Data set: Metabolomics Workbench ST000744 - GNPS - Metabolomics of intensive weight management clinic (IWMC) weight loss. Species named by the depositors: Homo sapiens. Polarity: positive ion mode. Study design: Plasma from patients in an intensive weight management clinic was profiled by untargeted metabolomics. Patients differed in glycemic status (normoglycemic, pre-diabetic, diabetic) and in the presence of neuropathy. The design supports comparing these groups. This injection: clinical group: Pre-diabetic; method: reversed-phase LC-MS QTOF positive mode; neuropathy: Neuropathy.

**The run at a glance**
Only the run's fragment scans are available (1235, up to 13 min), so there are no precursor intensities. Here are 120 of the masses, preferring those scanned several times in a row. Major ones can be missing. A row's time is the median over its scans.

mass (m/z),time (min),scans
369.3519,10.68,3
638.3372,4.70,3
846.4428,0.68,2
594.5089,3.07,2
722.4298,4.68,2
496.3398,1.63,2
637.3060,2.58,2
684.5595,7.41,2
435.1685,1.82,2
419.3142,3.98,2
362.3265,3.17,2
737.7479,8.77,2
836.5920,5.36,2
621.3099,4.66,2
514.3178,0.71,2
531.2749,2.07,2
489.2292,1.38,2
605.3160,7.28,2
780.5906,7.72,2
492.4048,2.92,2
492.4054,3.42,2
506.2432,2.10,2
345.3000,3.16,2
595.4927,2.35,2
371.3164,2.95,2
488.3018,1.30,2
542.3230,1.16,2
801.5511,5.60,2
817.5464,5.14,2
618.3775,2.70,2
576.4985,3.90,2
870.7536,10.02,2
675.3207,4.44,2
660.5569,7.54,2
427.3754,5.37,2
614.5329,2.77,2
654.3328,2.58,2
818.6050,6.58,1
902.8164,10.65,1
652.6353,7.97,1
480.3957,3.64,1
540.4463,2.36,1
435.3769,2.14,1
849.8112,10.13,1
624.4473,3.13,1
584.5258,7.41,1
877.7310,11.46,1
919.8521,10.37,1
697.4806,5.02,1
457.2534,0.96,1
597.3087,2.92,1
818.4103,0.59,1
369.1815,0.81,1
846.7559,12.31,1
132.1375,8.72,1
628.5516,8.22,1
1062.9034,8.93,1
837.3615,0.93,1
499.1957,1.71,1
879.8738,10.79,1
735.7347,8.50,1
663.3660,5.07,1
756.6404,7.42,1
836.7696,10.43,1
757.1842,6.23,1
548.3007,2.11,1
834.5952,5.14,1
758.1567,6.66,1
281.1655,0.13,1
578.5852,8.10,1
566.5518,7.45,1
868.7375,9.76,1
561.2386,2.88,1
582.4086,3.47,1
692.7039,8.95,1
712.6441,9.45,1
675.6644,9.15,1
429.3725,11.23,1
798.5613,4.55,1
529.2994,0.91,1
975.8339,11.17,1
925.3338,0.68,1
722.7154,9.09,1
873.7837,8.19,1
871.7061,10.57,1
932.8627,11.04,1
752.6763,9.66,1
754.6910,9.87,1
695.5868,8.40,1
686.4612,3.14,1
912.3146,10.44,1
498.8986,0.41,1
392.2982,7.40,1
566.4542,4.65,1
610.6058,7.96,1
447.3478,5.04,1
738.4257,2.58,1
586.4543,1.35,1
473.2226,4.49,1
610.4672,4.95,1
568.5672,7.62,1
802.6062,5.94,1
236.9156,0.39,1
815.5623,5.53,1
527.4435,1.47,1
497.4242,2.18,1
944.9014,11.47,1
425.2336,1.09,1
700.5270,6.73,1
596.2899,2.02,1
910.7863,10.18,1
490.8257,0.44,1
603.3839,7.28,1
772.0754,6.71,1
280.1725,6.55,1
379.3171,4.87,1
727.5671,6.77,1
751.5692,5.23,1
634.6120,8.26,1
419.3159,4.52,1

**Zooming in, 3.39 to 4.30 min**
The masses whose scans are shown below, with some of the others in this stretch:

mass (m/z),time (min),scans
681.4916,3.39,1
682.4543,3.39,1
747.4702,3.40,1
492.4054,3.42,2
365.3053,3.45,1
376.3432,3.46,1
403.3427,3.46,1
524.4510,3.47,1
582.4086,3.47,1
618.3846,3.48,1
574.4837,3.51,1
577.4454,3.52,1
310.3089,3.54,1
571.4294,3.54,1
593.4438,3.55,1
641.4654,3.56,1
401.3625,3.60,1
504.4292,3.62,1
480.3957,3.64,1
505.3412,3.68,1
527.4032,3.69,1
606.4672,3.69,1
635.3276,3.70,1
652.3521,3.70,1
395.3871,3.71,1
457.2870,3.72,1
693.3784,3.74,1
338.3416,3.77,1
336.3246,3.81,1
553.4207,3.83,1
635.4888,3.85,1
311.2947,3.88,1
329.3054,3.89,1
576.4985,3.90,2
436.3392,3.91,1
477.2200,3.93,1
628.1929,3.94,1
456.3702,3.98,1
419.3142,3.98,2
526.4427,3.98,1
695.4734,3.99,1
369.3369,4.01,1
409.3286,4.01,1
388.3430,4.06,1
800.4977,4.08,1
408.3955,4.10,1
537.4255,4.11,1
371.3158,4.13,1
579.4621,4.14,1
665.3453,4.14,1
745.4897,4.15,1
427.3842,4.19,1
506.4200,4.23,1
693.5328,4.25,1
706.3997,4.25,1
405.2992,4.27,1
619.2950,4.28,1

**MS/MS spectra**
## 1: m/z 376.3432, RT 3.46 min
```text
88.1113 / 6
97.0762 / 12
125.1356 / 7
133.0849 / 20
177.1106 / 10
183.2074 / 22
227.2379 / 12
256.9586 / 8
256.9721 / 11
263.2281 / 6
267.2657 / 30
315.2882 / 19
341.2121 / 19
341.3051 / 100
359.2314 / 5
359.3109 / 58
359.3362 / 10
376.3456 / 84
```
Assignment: Losses from the precursor: H2O + NH3 to 341.3051. By mass alone: 97.0762 C5H9N2+, 88.1113 C5H14N+.

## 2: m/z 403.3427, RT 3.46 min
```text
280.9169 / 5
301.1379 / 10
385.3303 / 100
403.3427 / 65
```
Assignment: Tentative formulas, best first: C23H47O5+, score 0.64; C24H43N4O+, score 0.35. Top candidate: [M+H]+ of C23H46O5.

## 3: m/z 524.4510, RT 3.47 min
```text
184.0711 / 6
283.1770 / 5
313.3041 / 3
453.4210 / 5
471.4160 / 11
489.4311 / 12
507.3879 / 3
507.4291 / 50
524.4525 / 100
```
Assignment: Tentative composition C28H62NO7+. This spectrum alone may not be enough to confirm it.

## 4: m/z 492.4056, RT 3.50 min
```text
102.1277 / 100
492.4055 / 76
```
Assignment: Tentative composition C30H54NO4+. A better scan would help confirm this.
Fragment ions: 102.1277 C6H16N+; 492.4055 precursor

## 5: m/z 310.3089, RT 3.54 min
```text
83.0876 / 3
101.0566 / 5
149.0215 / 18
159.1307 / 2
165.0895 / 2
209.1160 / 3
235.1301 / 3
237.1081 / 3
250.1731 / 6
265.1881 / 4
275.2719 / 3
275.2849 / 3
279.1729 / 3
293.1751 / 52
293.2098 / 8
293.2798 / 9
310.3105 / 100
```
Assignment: Tentative composition C20H40NO+. A better scan would help confirm this.

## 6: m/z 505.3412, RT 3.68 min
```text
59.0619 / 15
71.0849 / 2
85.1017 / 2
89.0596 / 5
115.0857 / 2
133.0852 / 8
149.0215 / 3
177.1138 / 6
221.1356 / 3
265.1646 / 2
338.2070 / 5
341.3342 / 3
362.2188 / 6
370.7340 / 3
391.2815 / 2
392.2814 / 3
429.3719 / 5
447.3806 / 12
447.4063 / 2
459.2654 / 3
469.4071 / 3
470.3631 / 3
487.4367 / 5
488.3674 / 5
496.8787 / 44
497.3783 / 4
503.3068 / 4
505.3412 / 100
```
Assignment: By mass alone: 115.0857 C5H11N2O+, 89.0596 C4H9O2+.

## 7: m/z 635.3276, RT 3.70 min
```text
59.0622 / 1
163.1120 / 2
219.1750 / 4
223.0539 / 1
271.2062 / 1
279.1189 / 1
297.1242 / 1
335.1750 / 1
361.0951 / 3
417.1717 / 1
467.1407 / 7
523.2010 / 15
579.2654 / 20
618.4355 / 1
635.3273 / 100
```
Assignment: Losses from the precursor: C4H8 to 579.2654. By mass alone: 163.1120 C11H15O+.

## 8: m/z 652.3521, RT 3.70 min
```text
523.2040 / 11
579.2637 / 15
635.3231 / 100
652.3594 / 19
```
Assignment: Tentative composition C34H56NO7P2+.
Fragment ions: 579.2637 C30H45O7P2+ (C4H11N lost); 635.3231 C34H53O7P2+ (NH3 lost); 652.3594 precursor

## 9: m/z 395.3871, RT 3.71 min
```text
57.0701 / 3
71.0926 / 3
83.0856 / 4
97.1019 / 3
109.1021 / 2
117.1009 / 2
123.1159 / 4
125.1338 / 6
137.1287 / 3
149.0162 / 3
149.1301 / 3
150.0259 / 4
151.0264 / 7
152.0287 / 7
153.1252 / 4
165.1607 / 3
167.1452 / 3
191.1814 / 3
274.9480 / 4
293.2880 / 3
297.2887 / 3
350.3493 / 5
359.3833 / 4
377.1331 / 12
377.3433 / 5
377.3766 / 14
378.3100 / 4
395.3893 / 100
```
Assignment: Tentative composition C26H51O2+.

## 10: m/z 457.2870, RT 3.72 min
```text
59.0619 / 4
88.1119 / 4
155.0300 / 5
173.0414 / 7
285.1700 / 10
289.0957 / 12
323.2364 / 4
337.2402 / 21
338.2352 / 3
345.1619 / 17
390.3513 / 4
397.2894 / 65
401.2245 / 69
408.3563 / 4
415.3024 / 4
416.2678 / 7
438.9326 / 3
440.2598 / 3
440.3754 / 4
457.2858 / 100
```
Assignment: Losses from the precursor: C4H8 to 401.2245. By mass alone: 88.1119 C5H14N+.

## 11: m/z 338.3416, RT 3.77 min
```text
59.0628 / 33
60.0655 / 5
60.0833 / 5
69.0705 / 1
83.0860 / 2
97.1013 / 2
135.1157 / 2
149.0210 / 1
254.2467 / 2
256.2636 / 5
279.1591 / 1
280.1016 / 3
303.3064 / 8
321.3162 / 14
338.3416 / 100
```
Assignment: The ion is C22H44NO+.

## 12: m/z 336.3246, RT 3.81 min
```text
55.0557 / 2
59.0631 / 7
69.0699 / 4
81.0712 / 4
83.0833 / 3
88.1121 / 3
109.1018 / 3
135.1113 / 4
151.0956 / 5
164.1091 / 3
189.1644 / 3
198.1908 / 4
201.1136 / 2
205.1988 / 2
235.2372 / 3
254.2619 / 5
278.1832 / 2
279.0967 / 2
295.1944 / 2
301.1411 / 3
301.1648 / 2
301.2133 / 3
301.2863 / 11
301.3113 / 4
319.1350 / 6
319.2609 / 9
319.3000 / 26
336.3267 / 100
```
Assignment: The ion is C22H42NO+. A better scan would help confirm this.

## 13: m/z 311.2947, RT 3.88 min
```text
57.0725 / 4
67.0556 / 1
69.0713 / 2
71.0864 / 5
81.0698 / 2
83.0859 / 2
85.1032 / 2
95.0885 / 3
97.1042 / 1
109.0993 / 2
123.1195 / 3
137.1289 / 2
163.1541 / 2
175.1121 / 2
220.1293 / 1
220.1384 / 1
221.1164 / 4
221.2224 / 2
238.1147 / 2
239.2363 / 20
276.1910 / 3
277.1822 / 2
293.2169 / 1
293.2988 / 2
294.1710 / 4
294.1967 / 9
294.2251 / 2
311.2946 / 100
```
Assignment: The ion is C20H39O2+. A better scan would help confirm this.

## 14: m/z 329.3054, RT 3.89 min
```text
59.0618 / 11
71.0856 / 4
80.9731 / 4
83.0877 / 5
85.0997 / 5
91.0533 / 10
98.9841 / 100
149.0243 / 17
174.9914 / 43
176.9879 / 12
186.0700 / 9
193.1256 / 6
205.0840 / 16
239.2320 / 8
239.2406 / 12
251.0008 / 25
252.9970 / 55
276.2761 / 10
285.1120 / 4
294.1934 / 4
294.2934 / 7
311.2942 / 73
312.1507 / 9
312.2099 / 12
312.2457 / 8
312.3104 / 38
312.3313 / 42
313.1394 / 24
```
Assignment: C20H41O3+; most likely C20H40O3 as [M+H]+. No structure assigned.

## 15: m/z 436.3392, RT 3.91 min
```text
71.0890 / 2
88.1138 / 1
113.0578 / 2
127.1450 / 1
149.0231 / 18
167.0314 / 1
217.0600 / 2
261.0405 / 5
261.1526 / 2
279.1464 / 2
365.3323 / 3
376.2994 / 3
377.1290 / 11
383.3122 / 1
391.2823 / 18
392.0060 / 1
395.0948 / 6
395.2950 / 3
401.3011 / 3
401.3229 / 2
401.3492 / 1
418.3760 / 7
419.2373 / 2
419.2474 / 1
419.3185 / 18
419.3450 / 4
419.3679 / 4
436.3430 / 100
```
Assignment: Losses from the precursor: H2O + NH3 to 401.3011, C2H7N to 391.2823.

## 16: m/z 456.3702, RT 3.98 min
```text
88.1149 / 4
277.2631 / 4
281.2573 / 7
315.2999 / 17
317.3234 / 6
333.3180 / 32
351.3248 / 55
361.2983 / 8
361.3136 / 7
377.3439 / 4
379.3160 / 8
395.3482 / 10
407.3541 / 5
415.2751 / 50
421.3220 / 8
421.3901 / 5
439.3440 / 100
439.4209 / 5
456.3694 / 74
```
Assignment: Tentative composition C26H50NO5+. A better scan would help confirm this.

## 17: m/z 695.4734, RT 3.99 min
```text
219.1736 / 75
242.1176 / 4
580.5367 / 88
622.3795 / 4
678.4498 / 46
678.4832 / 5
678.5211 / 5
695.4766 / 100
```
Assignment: Tentative composition C40H63N4O6+.
Fragment ions: 219.1736 C15H23O+; 242.1176 C15H16NO2+; 678.4498 C40H60N3O6+ (NH3 lost); 695.4766 precursor

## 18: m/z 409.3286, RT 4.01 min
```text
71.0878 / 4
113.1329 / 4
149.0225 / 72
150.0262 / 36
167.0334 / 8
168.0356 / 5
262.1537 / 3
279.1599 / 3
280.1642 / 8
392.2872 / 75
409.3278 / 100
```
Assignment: The ion is C23H46NaO4+. This ion alone may not settle the call.

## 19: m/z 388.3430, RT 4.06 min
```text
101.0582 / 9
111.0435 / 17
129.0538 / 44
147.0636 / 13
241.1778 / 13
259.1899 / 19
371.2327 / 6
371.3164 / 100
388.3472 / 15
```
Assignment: Likely Di(2-ethylhexyl) adipate, CCCCC(CC)COC(=O)CCCCC(=O)OCC(CC)CCCC (C22H42O4, [M+NH4]+). Likely class: Fatty Acyls.
Chance of each structure for C22H42O4 [M+NH4]+: Di(2-ethylhexyl) adipate, CCCCC(CC)COC(=O)CCCCC(=O)OCC(CC)CCCC: 85%; Dioctyl adipate, CCCCCCCCOC(=O)CCCCC(=O)OCCCCCCCC: 7%; not listed: 8%
Fragment ions: 111.0435 C6H7O2+; 129.0538 C6H9O3+; 259.1899 C14H27O4+ (piece *OC(=O)CCCCC(=O)OCC(CC)CCCC); 371.3164 C22H43O4+ (NH3 lost)

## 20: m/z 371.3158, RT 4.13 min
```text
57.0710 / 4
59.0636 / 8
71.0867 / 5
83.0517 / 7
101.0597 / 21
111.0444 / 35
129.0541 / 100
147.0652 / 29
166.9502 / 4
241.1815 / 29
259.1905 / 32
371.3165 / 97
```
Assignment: Comes out with scan 19, and together they fit one molecule, C22H42O4, as [M+NH4]+ there and [M+H]+ here. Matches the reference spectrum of Di(2-ethylhexyl) adipate. Formula C22H42O4, ion [M+H]+, structure CCCCC(CC)COC(=O)CCCCC(=O)OCC(CC)CCCC. (Fatty Acyls).
Fragment ions: 101.0597 C5H9O2+; 111.0444 C6H7O2+; 129.0541 C6H9O3+; 147.0652 C6H11O4+; 259.1905 C14H27O4+ (piece *OC(=O)CCCCC(=O)OCC(CC)CCCC); 371.3165 precursor

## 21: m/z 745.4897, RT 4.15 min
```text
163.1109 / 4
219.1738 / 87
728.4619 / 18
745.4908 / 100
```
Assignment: [M+NH4]+ of C44H61N3O6; best candidate, uncertain: CC(C)(C)c1cc(Cn2c(=O)n(Cc3cc(C(C)(C)C)c(O)c(C(C)(C)C)c3)c(=O)n(Cc3cc(C(C)(C)C)c(O)c(C(C)(C)C)c3)c2=O)ccc1O. Likely class: Benzene and substituted derivatives.
Chance of each structure for C44H61N3O6 [M+NH4]+: CC(C)(C)c1cc(Cn2c(=O)n(Cc3cc(C(C)(C)C)c(O)c(C(C)(C)C)c3)c(=O)n(Cc3cc(C(C)(C)C)c(O)c(C(C)(C)C)c3)c2=O)ccc1O: 67%; not listed: 33%
Fragment ions: 163.1109 C11H15O+; 219.1738 C15H23O+; 728.4619 C44H62N3O6+ (NH3 lost); 745.4908 precursor

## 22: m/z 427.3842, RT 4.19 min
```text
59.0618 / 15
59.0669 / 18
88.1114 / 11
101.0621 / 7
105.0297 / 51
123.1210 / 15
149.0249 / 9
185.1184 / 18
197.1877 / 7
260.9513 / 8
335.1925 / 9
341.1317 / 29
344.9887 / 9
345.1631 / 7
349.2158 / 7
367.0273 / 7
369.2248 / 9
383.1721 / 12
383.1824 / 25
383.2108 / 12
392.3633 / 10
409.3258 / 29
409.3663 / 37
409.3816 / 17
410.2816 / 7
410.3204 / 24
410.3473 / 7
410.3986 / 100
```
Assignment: By mass alone: 88.1114 C5H14N+.

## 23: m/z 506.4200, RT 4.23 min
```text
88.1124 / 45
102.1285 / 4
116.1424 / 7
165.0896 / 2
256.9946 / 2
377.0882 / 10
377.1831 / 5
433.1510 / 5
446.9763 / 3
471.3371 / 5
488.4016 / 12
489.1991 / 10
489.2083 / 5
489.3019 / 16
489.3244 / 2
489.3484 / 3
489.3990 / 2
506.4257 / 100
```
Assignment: By mass alone: 116.1424 C7H18N+, 88.1124 C5H14N+.

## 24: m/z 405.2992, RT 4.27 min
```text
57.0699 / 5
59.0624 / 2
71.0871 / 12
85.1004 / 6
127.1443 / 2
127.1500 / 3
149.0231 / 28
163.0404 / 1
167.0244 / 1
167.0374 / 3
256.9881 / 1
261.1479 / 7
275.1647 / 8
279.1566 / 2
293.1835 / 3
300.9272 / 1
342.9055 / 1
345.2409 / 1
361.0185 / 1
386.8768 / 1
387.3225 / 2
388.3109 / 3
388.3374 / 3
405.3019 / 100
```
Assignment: By mass alone: 85.1004 C6H13+, 57.0699 C4H9+.

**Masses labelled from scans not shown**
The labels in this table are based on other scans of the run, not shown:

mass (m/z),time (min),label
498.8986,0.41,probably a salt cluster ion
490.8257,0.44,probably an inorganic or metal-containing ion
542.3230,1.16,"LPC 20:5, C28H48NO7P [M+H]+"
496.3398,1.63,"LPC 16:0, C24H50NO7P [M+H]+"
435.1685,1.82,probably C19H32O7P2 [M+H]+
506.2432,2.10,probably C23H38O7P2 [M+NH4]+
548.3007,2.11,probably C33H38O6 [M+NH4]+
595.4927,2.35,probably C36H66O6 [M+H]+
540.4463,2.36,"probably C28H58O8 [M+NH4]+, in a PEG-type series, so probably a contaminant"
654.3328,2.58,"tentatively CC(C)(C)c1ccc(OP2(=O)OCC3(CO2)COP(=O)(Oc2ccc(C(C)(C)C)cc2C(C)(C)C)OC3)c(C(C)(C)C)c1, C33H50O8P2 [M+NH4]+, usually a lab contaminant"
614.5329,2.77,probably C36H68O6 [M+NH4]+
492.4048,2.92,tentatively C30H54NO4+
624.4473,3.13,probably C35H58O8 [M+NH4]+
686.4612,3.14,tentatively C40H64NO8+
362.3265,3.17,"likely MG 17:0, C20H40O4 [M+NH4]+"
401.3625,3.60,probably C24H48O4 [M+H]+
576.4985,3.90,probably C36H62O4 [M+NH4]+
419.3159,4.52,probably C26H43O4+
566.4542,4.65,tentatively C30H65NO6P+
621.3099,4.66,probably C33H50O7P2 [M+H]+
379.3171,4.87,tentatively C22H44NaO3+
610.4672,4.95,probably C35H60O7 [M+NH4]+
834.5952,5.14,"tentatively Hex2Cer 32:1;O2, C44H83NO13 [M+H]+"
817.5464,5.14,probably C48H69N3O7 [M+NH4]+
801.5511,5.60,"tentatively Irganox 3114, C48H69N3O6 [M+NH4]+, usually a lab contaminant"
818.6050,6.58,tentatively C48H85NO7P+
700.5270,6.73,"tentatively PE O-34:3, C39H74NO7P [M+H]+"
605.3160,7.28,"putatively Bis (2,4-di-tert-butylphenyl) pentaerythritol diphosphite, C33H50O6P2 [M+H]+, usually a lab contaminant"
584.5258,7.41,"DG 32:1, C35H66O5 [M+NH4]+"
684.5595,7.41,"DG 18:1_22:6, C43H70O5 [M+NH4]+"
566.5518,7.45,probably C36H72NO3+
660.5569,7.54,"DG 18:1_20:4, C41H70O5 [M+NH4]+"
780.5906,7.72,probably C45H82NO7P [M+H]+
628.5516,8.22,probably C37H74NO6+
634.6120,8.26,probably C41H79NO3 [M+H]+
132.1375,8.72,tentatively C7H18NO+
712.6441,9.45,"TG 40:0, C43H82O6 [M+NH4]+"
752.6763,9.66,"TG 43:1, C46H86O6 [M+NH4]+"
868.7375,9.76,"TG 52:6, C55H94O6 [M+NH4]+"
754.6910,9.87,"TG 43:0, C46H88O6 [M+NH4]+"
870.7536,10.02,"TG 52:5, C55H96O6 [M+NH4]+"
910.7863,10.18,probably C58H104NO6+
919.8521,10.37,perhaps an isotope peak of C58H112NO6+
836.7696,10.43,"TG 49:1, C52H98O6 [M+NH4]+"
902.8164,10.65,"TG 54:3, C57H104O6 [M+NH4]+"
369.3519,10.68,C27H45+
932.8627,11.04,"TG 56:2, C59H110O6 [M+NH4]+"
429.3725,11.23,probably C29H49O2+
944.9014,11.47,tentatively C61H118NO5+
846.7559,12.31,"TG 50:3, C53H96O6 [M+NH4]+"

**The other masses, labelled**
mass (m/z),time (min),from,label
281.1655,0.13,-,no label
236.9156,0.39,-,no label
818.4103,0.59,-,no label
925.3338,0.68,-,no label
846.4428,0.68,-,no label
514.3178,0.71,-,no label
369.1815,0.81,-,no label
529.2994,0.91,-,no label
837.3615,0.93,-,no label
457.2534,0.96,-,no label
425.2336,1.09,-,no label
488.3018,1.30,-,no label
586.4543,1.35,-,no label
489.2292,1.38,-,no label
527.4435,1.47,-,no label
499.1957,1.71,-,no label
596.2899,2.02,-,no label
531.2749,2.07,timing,probably [M+H]+ of the molecule that gives 548.3007 (C33H38O6)
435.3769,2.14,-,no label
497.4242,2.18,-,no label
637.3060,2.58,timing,"probably [M+H]+ of the molecule that gives 654.3328 (C33H50O8P2), usually a lab contaminant"
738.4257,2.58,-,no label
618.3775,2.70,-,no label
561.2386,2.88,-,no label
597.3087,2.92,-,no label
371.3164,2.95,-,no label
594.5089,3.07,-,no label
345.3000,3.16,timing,probably [M+H]+ of the molecule that gives 362.3265 (likely MG 17:0)
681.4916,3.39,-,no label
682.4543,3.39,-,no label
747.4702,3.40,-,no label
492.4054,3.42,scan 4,tentatively C30H54NO4+
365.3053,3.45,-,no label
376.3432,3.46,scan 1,no label
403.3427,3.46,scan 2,no label
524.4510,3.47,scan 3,tentatively C28H62NO7+
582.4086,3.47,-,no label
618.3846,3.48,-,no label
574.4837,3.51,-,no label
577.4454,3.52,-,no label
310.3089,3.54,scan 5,tentatively C20H40NO+
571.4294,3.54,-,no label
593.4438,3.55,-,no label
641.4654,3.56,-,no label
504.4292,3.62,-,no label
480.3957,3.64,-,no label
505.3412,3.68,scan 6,no label
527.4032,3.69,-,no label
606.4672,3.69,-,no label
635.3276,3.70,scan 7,no label
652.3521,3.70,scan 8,tentatively C34H56NO7P2+
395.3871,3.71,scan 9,tentatively C26H51O2+
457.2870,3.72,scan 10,no label
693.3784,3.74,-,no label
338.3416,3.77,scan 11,probably C22H44NO+
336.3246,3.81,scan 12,probably C22H42NO+
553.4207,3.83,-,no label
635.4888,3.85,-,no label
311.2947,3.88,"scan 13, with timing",probably [M+H-H2O]+ of the molecule that gives 329.3054 (C20H40O3)
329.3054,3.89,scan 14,probably C20H40O3 [M+H]+
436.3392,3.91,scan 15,no label
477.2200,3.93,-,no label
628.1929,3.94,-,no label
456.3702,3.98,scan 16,tentatively C26H50NO5+
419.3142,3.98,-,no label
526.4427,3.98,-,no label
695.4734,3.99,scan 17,tentatively C40H63N4O6+
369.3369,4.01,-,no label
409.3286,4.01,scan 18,probably C23H46NaO4+
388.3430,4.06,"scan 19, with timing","probably [M+NH4]+ of the molecule that gives 371.3158 (putatively Di(2-ethylhexyl) adipate), usually a lab contaminant"
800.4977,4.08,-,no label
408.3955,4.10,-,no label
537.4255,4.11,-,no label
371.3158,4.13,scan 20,"putatively Di(2-ethylhexyl) adipate, C22H42O4 [M+H]+, usually a lab contaminant"
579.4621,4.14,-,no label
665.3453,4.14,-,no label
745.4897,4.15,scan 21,"tentatively CC(C)(C)c1cc(Cn2c(=O)n(Cc3cc(C(C)(C)C)c(O)c(C(C)(C)C)c3)c(=O)n(Cc3cc(C(C)(C)C)c(O)c(C(C)(C)C)c3)c2=O)ccc1O, C44H61N3O6 [M+NH4]+, usually a lab contaminant"
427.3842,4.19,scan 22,no label
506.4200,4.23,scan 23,no label
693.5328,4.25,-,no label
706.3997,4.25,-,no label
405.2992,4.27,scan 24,no label
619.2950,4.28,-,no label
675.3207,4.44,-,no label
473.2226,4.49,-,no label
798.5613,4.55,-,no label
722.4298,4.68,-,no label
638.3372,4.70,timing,probably [M+NH4]+ of the molecule that gives 621.3099 (C33H50O7P2)
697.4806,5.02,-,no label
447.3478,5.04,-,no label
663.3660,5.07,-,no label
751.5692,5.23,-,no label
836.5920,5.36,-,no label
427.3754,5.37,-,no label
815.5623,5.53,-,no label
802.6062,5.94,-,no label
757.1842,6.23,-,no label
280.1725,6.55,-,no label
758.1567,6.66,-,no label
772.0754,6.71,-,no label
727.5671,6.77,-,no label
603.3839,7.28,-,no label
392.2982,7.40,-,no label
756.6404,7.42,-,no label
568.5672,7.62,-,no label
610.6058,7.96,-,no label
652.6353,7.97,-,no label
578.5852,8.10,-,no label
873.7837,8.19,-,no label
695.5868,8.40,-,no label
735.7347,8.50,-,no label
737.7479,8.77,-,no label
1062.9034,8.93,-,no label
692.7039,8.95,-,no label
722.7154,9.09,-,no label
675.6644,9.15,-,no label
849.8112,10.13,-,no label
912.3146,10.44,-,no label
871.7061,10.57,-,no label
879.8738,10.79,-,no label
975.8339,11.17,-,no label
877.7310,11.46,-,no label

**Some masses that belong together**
- At 2.11 min, 2 masses probably come from one molecule, C33H38O6: 548.3007 [M+NH4]+ and 531.2749 [M+H]+.
- At 2.58 min, 2 masses probably come from one molecule, tentatively CC(C)(C)c1ccc(OP2(=O)OCC3(CO2)COP(=O)(Oc2ccc(C(C)(C)C)cc2C(C)(C)C)OC3)c(C(C)(C)C)c1 (C33H50O8P2), usually a lab contaminant: 654.3328 [M+NH4]+ and 637.3060 [M+H]+.
- At 3.17 min, 2 masses probably come from one molecule, likely MG 17:0 (C20H40O4): 362.3265 [M+NH4]+ and 345.3000 [M+H]+.
- At 3.89 min, 2 masses probably come from one molecule, C20H40O3: 329.3054 [M+H]+ and 311.2947 [M+H-H2O]+.
- At 4.13 min, 2 masses probably come from one molecule, putatively Di(2-ethylhexyl) adipate (C22H42O4), usually a lab contaminant: 371.3158 [M+H]+ and 388.3430 [M+NH4]+.
- At 4.66 min, 2 masses probably come from one molecule, C33H50O7P2: 621.3099 [M+H]+ and 638.3372 [M+NH4]+.